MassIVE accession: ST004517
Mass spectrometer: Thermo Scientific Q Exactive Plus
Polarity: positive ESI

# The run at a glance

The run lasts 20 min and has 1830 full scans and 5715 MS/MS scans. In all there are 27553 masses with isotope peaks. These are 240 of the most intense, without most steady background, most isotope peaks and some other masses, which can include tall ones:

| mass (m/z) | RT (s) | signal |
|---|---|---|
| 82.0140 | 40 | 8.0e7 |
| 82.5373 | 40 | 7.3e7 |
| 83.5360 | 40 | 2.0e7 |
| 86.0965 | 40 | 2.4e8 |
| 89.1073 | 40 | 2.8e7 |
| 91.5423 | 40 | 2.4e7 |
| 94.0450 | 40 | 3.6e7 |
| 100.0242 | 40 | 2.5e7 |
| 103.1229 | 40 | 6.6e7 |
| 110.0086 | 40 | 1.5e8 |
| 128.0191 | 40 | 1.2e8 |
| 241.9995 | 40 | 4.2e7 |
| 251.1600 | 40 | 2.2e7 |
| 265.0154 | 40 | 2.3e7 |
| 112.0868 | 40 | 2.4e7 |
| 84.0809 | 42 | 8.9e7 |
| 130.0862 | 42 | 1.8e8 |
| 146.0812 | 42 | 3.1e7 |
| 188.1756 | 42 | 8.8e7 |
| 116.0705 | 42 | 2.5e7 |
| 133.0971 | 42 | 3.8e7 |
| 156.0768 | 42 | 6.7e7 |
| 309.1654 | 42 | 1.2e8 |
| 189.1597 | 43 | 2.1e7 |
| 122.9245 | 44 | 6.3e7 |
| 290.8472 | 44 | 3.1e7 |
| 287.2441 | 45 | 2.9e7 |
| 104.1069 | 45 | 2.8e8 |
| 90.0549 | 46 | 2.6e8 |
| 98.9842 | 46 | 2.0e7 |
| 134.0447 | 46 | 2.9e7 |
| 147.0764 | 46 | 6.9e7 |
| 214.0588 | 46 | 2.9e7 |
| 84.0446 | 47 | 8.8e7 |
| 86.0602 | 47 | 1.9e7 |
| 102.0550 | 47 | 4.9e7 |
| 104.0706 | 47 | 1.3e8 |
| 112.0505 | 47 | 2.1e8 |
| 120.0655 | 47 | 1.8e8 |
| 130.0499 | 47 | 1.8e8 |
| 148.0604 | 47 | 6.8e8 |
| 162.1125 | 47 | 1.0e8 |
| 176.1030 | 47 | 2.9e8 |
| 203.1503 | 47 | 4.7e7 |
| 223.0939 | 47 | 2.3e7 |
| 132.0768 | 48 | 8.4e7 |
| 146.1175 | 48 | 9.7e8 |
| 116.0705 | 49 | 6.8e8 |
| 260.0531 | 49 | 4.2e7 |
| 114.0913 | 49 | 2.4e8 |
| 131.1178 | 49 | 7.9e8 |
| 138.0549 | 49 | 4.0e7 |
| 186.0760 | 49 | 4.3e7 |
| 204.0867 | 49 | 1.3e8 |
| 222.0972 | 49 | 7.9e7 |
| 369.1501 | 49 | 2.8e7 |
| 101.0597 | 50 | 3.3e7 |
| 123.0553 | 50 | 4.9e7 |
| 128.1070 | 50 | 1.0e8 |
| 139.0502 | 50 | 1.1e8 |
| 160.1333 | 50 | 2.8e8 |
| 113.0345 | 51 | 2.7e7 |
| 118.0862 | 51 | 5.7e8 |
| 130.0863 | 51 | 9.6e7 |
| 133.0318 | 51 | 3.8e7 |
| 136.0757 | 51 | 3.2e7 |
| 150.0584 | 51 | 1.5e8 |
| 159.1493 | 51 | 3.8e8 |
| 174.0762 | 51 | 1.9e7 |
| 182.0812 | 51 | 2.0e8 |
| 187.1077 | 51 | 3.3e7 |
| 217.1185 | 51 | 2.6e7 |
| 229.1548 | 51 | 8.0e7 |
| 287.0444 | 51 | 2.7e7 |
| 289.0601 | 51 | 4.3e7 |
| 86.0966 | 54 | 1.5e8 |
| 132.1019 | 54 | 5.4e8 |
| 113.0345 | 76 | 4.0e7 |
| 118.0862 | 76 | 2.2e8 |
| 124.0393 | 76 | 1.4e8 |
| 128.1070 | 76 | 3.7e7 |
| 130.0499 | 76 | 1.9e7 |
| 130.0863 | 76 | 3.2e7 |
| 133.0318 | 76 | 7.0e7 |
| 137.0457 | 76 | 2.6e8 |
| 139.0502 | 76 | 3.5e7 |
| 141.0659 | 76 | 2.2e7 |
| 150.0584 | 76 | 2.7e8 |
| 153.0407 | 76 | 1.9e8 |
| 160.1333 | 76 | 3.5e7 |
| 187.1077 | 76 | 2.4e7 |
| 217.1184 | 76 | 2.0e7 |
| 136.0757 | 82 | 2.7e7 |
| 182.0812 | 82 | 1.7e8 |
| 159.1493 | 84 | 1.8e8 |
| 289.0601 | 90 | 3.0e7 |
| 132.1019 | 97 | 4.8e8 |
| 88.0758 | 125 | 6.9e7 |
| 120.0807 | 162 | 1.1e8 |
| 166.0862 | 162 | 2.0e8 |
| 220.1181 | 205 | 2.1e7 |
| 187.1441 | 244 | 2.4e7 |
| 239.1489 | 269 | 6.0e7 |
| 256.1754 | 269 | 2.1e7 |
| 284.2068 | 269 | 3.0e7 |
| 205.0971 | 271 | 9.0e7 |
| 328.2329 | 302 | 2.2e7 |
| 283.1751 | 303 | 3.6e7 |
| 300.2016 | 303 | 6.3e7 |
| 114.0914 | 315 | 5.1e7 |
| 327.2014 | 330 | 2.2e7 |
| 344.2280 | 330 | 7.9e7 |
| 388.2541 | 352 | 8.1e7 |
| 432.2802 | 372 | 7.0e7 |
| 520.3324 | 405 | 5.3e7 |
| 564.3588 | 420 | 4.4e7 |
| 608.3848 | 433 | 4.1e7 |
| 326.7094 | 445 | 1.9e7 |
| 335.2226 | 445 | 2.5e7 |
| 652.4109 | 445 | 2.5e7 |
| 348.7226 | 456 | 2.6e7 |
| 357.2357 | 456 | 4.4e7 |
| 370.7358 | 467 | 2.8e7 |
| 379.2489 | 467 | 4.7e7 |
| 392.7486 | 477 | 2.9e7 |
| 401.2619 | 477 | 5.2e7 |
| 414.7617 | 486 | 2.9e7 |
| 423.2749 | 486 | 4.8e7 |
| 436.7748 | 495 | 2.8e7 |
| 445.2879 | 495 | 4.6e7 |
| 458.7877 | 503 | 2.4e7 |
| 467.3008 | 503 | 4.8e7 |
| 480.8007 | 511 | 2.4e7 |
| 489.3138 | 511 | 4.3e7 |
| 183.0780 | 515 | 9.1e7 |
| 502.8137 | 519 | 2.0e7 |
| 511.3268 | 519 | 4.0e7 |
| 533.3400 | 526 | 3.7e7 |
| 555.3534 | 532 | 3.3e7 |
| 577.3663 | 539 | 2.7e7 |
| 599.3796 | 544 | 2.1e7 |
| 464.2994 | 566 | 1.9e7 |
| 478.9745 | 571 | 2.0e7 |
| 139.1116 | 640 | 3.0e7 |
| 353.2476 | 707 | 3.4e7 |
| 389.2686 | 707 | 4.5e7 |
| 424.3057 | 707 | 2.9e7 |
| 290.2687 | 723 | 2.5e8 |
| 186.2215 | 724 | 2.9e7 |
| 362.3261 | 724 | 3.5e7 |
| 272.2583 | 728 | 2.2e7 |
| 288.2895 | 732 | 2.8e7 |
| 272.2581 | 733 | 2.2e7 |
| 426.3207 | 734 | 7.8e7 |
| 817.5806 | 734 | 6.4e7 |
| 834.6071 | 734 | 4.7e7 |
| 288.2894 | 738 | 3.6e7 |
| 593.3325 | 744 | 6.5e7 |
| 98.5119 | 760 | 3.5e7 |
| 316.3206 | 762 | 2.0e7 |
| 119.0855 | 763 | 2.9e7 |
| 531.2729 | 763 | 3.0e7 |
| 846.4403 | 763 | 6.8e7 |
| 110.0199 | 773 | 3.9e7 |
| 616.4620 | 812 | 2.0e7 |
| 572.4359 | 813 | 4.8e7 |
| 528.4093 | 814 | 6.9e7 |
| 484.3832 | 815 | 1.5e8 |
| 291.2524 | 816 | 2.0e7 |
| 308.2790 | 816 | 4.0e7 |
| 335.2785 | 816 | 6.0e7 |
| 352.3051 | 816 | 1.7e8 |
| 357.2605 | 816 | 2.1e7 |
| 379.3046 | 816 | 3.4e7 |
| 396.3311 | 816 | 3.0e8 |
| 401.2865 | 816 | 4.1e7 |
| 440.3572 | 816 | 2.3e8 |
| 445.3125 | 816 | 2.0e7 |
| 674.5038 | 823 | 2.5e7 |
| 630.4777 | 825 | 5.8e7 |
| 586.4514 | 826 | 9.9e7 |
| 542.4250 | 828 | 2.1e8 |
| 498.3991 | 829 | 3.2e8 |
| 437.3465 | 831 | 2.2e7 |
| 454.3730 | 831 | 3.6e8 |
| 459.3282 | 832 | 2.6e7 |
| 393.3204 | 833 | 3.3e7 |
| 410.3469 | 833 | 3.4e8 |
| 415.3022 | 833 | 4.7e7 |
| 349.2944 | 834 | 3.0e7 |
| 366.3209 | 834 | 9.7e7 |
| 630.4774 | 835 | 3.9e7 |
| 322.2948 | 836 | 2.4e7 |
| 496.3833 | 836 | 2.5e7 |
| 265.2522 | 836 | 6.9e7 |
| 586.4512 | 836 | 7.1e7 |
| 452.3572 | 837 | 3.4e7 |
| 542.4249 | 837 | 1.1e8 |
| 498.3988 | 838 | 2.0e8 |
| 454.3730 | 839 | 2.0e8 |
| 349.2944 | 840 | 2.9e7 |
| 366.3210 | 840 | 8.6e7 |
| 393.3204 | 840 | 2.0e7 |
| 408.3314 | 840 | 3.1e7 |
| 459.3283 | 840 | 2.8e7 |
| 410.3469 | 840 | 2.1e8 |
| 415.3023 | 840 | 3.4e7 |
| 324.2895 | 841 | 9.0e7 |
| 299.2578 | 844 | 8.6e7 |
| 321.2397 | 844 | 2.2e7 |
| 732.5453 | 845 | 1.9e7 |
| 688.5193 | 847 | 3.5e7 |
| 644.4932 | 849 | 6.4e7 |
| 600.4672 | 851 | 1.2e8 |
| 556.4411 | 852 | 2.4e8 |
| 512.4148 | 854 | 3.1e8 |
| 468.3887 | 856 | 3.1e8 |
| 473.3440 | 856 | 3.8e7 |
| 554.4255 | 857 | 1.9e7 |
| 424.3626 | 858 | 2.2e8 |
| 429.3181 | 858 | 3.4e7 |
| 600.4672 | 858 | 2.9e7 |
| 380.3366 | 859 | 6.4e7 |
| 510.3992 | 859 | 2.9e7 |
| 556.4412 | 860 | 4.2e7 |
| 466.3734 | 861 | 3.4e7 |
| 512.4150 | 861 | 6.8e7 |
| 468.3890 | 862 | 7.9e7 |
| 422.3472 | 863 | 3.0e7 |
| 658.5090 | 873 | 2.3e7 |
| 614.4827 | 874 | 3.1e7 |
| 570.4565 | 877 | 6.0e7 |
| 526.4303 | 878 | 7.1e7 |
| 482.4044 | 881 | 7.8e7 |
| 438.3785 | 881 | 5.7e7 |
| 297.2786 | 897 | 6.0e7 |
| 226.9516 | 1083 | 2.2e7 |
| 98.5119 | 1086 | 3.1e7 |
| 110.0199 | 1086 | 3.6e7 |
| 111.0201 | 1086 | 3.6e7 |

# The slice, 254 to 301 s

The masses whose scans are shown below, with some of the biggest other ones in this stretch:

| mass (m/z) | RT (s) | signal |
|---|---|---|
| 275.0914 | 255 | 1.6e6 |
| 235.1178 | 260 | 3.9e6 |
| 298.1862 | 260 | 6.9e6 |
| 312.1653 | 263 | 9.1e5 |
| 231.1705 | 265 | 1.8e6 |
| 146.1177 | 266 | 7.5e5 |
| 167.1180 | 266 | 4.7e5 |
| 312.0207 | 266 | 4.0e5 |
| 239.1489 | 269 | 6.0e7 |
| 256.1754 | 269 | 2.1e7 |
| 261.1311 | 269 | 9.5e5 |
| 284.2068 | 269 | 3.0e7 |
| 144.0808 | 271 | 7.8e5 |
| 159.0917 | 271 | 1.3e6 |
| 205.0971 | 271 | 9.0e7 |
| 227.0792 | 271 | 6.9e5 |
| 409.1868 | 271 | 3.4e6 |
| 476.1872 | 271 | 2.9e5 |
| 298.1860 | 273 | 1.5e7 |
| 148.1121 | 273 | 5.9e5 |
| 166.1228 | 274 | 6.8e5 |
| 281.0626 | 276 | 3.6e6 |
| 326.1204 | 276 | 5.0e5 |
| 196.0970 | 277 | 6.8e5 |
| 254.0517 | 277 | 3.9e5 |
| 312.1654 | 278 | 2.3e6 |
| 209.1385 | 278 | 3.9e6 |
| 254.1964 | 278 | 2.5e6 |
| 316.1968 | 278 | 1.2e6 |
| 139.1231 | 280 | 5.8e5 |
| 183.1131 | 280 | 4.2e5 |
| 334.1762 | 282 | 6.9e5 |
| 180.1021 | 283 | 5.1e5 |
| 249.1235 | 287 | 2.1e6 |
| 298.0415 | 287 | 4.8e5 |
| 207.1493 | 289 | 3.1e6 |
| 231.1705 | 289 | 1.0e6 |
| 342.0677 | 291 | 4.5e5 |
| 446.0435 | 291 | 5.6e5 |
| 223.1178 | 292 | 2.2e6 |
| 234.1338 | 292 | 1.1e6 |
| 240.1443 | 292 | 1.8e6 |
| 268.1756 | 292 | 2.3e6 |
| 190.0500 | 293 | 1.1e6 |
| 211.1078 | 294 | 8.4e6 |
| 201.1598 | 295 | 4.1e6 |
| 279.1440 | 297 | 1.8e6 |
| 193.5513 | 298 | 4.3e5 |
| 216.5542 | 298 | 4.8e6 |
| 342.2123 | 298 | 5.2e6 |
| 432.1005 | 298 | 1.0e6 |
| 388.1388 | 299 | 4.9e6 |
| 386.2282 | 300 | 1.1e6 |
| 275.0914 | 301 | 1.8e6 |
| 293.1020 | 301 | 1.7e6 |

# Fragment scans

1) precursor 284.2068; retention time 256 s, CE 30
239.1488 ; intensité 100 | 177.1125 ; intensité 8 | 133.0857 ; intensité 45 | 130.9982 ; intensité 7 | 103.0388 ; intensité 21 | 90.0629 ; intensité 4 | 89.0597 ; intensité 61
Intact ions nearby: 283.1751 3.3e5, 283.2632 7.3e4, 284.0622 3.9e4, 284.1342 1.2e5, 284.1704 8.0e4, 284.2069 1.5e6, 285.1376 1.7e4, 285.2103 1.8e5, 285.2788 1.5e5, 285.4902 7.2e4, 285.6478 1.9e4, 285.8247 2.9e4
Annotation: Mass differences fit C2H7N to 239.1488. Tentatively 3,6,9,12,15-Pentaoxaheptadecan-1-ol, CCOCCOCCOCCOCCOCCO (C12H26O6, [M+NH4]+). (p = 0.53).
Chance of each structure for C12H26O6 [M+NH4]+:
53% 3,6,9,12,15-Pentaoxaheptadecan-1-ol, CCOCCOCCOCCOCCOCCO
47% other

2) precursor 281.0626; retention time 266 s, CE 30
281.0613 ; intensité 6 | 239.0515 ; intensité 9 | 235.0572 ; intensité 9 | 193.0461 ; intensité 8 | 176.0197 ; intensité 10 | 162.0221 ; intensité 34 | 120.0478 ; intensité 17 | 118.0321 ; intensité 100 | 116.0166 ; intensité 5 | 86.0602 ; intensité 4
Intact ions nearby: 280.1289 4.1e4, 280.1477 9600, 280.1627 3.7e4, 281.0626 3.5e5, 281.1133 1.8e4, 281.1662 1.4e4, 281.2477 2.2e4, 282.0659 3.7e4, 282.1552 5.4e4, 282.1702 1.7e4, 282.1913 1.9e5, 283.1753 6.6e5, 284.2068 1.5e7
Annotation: Likely formula C9H16N2O4S2 ([M+H]+, ion C9H17N2O4S2+). (p = 0.98).
Chance of each structure for C9H16N2O4S2 [M+H]+:
15% 2-acetamido-3-(2-acetamidoethyldisulfanyl)propanoic acid, CC(=O)NCCSSCC(NC(C)=O)C(=O)O (in silico)
85% other

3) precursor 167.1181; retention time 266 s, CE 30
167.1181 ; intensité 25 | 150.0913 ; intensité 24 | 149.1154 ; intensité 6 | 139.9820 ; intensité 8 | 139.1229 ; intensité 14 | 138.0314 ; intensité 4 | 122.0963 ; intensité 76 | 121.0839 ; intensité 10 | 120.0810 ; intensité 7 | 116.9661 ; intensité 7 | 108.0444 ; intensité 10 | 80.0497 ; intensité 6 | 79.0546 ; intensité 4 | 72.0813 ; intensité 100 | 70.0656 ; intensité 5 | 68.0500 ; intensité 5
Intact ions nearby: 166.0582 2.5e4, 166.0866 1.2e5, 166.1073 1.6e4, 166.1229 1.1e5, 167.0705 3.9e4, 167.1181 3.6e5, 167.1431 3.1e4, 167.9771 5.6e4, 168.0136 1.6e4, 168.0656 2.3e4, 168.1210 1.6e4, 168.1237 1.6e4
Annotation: The ion is C9H15N2O+. (p = 0.98).
Chance of each structure for C9H14N2O [M+H]+:
12% NCCCCn1cccc1C=O (in silico)
4% NCCCCc1ccc(C=O)[nH]1 (in silico)
84% other

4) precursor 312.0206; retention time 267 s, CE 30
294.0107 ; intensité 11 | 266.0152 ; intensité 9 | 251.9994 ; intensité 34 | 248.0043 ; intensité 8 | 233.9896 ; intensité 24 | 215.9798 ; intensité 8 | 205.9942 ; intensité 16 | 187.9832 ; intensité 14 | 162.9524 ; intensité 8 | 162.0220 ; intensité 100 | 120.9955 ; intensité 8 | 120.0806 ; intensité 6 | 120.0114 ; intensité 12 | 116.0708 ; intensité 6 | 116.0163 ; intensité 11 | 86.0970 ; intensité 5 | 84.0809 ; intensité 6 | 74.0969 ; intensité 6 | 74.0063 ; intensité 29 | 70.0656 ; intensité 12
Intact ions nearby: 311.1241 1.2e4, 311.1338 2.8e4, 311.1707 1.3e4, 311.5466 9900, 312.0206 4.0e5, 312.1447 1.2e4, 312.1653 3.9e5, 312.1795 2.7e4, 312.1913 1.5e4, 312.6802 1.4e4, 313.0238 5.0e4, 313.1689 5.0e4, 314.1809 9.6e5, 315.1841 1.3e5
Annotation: Mass differences fit C2H4O2 to 251.9994. Fragments with one fitting formula: 86.0970 C5H12N+, 84.0809 C5H10N+, 74.0969 C4H12N+, 70.0656 C4H8N+. Tentative formulas, best first: C9H14NO7S2+ 0.87; C12H11ClN3O3S+ 0.12. If right, neutral C9H13NO7S2, [M+H]+. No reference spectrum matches. The spectrum may be mixed.

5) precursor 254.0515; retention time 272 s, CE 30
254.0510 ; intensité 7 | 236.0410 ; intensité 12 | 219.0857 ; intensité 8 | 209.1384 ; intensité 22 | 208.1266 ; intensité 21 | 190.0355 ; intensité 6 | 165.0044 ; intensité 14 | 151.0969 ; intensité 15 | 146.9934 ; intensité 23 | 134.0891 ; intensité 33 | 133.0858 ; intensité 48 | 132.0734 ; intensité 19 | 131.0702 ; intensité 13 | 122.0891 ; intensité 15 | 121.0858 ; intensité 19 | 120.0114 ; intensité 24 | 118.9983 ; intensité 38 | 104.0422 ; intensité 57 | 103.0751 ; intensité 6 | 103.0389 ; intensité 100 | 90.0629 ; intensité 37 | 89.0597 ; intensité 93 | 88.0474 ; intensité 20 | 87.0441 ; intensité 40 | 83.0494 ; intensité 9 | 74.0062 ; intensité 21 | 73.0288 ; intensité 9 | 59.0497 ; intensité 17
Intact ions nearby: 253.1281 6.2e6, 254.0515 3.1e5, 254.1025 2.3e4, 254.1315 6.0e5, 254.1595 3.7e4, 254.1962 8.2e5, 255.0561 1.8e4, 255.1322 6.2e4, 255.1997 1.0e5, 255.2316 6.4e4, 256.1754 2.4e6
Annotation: Fragments with one fitting formula: 121.0858 C5H13O3+. Formula: undetermined. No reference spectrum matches. The spectrum may be mixed.

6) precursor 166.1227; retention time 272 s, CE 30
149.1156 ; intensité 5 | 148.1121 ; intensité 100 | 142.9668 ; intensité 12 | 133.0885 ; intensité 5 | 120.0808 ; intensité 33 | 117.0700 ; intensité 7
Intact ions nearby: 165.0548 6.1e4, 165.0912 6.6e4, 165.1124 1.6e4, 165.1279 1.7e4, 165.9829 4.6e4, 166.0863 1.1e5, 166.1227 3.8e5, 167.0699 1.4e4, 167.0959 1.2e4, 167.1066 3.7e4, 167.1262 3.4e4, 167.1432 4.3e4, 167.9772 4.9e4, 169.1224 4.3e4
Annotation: The ion is C10H16NO+. (p = 1.00)

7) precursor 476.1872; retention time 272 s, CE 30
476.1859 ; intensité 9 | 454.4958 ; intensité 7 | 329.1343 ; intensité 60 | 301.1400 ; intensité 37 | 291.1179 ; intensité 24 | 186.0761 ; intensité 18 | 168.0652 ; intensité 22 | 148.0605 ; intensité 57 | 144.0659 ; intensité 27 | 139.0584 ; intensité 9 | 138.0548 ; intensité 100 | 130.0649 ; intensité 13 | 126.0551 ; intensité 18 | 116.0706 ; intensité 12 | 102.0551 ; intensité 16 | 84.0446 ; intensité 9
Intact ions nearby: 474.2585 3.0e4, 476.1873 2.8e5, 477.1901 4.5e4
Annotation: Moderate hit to (anNAM)-Ae, CC(=O)NC1C2OCC(O2)C(O)C1OC(C)C(=O)NC(C)C(=O)NC(CCC(=O)O)C(=O)O; C19H29N3O11 as [M+H]+. The formula is firmer than the structure.

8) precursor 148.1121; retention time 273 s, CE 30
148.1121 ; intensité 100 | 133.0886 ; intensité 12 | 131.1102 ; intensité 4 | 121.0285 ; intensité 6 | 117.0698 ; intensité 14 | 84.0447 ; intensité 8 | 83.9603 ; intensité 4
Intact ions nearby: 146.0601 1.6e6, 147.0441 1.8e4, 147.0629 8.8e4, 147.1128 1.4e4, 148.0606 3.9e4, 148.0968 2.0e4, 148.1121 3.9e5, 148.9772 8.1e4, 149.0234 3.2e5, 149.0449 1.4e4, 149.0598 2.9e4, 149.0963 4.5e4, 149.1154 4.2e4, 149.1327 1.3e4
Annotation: Appears at about the same time as scan 6, which has this ion among its fragments, so it may be a piece broken off in the ion source. Without that clue: Mass differences fit CH5N to 117.0698. The ion is C10H14N+. (p = 0.99)

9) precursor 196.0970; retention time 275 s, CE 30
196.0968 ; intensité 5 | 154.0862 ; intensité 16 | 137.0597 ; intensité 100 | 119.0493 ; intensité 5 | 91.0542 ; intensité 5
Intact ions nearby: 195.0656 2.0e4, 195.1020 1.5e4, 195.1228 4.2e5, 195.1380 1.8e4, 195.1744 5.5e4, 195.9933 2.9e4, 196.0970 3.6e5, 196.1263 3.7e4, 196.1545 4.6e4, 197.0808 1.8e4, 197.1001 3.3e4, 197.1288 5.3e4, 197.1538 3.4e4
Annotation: Level 2: N-Acetyldopamine | C10H13NO3 | [M+H]+ | CC(=O)NCCc1ccc(O)c(O)c1

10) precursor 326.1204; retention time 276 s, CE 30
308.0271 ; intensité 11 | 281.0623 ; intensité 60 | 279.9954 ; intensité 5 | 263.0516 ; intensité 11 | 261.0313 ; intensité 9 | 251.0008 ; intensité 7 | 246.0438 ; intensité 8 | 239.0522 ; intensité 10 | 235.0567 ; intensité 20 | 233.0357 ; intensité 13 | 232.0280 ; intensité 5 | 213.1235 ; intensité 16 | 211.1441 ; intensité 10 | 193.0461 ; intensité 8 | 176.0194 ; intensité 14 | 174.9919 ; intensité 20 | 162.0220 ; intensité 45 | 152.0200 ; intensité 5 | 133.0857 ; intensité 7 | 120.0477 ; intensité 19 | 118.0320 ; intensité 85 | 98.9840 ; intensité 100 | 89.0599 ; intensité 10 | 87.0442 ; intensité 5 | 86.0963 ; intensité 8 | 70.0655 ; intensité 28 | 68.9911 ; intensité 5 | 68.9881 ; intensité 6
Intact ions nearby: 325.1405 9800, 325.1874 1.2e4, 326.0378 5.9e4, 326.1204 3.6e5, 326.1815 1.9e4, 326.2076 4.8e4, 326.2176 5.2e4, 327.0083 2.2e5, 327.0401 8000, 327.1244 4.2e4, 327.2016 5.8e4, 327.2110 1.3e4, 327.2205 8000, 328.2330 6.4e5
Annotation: Mass differences fit C2H7N to 281.0623, C3H9NO2 to 235.0567. Fragments with one fitting formula: 89.0599 C4H9O2+, 86.0963 C5H12N+, 70.0655 C4H8N+. Often a marker: 70.0655 (proline immonium); isomers are possible. Formula: undetermined. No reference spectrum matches.

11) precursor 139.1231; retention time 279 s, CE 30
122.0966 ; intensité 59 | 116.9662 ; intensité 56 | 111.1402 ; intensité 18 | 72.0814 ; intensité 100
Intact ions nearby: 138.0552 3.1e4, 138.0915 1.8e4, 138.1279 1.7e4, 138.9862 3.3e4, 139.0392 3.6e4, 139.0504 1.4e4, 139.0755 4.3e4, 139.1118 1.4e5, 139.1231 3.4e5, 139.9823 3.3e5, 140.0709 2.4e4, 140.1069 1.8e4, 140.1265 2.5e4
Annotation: The ion is C8H15N2+. Possibly formed in the source. (p = 1.00)

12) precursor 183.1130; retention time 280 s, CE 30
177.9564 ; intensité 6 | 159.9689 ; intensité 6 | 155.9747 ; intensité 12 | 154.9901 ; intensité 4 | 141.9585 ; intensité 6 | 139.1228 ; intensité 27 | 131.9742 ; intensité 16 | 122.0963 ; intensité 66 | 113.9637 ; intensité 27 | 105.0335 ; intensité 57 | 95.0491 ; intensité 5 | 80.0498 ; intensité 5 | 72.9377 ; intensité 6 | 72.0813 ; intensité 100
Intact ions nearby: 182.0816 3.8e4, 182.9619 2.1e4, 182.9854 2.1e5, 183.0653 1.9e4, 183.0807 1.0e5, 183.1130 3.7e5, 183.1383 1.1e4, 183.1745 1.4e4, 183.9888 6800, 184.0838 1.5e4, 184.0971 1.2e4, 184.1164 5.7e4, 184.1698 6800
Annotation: The ion is C9H15N2O2+. This ion alone may not settle the call. (p = 0.98)

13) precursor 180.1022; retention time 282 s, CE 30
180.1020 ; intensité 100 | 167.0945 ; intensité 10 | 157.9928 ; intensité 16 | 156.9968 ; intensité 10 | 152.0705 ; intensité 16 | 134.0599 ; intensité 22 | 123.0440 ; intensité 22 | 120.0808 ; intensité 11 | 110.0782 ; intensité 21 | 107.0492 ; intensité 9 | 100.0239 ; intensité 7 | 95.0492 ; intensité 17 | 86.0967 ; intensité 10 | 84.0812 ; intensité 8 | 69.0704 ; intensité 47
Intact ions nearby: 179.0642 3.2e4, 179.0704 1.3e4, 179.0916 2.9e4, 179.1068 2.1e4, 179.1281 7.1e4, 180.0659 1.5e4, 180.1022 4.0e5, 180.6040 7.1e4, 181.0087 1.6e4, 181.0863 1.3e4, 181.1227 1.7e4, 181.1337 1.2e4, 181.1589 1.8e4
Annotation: Mass differences fit C2H4 to 152.0705, C2H6O to 134.0599, C2H4O2 to 120.0808. Likely formula C10H13NO2 ([M+H]+, ion C10H14NO2+). (p = 0.77)

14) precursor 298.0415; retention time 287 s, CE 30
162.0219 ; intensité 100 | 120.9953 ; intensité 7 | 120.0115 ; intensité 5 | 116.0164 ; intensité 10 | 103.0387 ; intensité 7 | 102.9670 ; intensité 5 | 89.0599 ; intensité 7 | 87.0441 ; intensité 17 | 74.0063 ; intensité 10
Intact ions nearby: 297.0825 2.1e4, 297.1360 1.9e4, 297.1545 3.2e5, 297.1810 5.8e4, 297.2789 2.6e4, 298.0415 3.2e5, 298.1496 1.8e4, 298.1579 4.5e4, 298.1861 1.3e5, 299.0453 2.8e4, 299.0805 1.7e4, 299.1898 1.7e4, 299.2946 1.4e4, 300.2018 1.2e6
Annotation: Tentative composition C9H16NO6S2+. (p = 0.80). Class: Carboxylic acids and derivatives.
Chance of each structure for C9H15NO6S2 [M+H]+:
22% COC(=O)OCCSSCC(NC(C)=O)C(=O)O
78% other

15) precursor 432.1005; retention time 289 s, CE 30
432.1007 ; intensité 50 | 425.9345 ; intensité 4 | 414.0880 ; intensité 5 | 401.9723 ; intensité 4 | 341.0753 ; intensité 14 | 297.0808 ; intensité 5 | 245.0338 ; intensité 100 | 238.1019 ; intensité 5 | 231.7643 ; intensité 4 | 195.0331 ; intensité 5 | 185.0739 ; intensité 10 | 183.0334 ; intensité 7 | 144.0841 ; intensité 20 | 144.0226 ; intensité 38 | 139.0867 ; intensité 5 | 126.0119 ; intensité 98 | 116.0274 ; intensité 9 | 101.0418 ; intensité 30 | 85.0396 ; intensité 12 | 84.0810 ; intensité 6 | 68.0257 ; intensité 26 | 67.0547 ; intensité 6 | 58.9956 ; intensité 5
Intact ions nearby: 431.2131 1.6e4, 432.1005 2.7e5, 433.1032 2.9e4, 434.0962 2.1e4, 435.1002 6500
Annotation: Fragments with one fitting formula: 85.0396 C3H5N2O+, 84.0810 C5H10N+, 67.0547 C5H7+. Tentative formulas, best first: C23H18N3O4S+ 0.33. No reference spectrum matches.

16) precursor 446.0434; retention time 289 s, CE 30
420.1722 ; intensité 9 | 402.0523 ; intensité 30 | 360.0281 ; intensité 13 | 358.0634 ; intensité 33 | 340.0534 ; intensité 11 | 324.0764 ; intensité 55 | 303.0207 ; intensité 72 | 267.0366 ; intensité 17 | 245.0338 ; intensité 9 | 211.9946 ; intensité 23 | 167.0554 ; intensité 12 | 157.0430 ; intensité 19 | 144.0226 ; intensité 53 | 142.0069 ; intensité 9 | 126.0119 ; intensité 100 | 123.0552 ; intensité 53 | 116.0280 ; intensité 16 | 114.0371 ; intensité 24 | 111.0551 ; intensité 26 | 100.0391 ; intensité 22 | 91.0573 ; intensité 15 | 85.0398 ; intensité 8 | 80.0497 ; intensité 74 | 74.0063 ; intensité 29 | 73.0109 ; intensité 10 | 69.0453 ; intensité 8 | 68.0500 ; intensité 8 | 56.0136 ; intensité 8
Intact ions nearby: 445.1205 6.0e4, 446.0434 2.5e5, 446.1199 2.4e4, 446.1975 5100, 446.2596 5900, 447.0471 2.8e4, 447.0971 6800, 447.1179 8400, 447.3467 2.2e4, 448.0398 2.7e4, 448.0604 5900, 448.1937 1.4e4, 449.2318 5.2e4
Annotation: Mass differences fit CO2 to 402.0523. Fragments with one fitting formula: 123.0552 C6H7N2O+, 111.0551 C5H7N2O+, 100.0391 C4H6NO2+, 80.0497 C5H6N+, 68.0500 C4H6N+. Tentative formulas, best first: C14H16N5O8S2+ 0.79. If right, neutral C14H15N5O8S2, [M+H]+. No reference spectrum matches.

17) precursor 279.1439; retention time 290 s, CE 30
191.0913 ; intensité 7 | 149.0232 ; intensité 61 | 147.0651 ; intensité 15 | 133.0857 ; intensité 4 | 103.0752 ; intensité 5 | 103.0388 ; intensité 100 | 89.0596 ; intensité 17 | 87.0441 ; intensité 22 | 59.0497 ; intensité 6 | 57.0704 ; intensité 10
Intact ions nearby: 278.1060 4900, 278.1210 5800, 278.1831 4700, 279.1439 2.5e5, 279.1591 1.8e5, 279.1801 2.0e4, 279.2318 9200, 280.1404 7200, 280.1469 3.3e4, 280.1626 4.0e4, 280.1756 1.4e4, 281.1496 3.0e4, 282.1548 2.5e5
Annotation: The ion is C12H23O7+. (p = 0.99)

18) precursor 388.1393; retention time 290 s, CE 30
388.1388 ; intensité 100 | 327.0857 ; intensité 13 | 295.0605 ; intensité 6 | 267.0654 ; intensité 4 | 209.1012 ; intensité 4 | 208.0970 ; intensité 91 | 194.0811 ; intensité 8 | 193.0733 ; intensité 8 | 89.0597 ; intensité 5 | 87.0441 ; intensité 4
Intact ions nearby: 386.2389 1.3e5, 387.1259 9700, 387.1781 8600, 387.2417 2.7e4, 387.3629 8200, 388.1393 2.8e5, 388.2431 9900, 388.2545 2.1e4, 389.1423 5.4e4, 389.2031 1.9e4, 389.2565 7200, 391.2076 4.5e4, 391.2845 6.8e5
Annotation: The ion is C20H22NO7+. (p = 0.99)

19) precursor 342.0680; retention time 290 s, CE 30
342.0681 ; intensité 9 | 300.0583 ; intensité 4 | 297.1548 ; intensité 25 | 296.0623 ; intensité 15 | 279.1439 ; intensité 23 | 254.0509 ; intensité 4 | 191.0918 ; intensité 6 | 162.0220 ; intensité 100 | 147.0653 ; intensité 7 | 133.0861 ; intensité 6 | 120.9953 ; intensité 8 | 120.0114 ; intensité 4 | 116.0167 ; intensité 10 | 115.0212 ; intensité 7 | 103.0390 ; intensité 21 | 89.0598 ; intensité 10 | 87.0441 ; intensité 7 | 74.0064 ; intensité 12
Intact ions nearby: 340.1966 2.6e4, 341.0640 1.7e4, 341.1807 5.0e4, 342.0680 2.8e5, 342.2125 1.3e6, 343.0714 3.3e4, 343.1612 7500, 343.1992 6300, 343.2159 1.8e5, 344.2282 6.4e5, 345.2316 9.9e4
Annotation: Fragments with one fitting formula: 147.0653 C6H11O4+, 103.0390 C4H7O3+, 89.0598 C4H9O2+, 87.0441 C4H7O2+. Tentative formulas, best first: C11H20NO7S2+ 0.47. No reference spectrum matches. The spectrum may be mixed.

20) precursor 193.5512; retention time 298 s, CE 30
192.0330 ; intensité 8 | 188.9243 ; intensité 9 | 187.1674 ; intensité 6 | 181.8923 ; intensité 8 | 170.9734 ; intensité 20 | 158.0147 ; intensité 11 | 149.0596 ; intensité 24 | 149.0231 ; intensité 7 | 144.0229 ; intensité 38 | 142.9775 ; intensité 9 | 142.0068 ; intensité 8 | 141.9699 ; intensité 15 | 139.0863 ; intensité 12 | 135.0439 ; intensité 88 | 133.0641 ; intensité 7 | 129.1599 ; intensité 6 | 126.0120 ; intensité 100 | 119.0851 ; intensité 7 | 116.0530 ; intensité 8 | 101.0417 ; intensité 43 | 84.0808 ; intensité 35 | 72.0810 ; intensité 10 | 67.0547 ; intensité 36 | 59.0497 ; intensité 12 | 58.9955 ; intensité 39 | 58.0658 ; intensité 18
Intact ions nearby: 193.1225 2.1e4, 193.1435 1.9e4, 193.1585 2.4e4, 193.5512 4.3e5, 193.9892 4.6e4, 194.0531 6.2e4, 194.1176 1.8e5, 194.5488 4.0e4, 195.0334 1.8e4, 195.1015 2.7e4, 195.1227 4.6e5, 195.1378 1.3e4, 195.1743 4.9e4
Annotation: Formula: undetermined. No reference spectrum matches.

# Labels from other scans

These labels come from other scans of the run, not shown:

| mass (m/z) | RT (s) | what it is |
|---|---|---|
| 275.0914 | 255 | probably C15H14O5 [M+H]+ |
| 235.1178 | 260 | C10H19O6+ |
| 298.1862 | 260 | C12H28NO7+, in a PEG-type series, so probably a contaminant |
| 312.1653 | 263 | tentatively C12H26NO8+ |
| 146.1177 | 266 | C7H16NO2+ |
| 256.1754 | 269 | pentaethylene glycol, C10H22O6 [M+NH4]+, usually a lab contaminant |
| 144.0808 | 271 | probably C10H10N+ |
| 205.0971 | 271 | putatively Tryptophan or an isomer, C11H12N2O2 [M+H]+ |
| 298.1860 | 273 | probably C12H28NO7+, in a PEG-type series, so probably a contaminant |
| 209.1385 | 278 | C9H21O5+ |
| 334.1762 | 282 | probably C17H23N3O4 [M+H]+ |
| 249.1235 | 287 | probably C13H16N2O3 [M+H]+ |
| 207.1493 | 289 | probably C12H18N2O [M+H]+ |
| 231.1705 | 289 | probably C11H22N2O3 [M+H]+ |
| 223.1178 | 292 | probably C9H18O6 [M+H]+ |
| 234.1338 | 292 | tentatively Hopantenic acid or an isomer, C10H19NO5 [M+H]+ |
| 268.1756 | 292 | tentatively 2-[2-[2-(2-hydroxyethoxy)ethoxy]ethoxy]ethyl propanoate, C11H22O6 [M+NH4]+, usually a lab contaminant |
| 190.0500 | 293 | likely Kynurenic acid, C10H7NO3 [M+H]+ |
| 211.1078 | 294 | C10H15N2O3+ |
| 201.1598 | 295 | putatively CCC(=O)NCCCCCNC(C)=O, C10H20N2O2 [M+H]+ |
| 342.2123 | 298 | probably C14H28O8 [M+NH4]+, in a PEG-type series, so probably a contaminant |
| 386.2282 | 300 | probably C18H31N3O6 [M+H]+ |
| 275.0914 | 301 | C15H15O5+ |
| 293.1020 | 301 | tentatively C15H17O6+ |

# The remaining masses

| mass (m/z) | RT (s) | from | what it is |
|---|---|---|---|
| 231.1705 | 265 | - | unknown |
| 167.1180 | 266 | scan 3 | C9H15N2O+ |
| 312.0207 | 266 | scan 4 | unknown |
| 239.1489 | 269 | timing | probably [M+H]+ of the molecule that gives 256.1754 (pentaethylene glycol), usually a lab contaminant |
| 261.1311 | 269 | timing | probably [M+Na]+ of the molecule that gives 256.1754 (pentaethylene glycol), usually a lab contaminant |
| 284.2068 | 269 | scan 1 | tentatively 3,6,9,12,15-Pentaoxaheptadecan-1-ol, C12H26O6 [M+NH4]+, usually a lab contaminant |
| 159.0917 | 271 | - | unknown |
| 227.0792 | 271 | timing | probably [M+Na]+ of the molecule that gives 205.0971 (putatively Tryptophan or an isomer) |
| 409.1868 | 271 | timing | probably [2M+H]+ of the molecule that gives 205.0971 (putatively Tryptophan or an isomer) |
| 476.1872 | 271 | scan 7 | tentatively (anNAM)-Ae or an isomer, C19H29N3O11 [M+H]+ |
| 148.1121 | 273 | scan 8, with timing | C10H14N+, probably an in-source fragment of the molecule that gives 166.1228 (C10H16NO+) |
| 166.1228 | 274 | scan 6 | C10H16NO+ |
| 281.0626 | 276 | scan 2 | probably C9H16N2O4S2 [M+H]+ |
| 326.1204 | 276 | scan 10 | unknown |
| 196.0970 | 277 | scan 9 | putatively N-Acetyldopamine, C10H13NO3 [M+H]+ |
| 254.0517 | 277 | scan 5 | unknown |
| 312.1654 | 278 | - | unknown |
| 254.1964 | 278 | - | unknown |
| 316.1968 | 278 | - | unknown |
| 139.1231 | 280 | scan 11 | C8H15N2+ |
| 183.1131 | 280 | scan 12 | probably C9H15N2O2+ |
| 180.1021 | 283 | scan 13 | probably C10H13NO2 [M+H]+ |
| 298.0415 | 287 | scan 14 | tentatively C9H16NO6S2+ |
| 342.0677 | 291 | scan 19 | unknown |
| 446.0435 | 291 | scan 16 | unknown |
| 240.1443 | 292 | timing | probably [M+NH4]+ of the molecule that gives 223.1178 (C9H18O6) |
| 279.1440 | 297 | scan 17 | C12H23O7+ |
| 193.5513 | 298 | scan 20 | unknown |
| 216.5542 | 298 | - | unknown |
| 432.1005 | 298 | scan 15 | unknown |
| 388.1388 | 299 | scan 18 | C20H22NO7+ |

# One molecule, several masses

- At 269 s, 3 masses probably come from one molecule, pentaethylene glycol (C10H22O6), usually a lab contaminant: 256.1754 [M+NH4]+, 239.1489 [M+H]+ and 261.1311 [M+Na]+.
- At 271 s, 3 masses probably come from one molecule, putatively Tryptophan or an isomer (C11H12N2O2): 205.0971 [M+H]+, 227.0792 [M+Na]+ and 409.1868 [2M+H]+.
- At 292 s, 2 masses probably come from one molecule, C9H18O6: 223.1178 [M+H]+ and 240.1443 [M+NH4]+.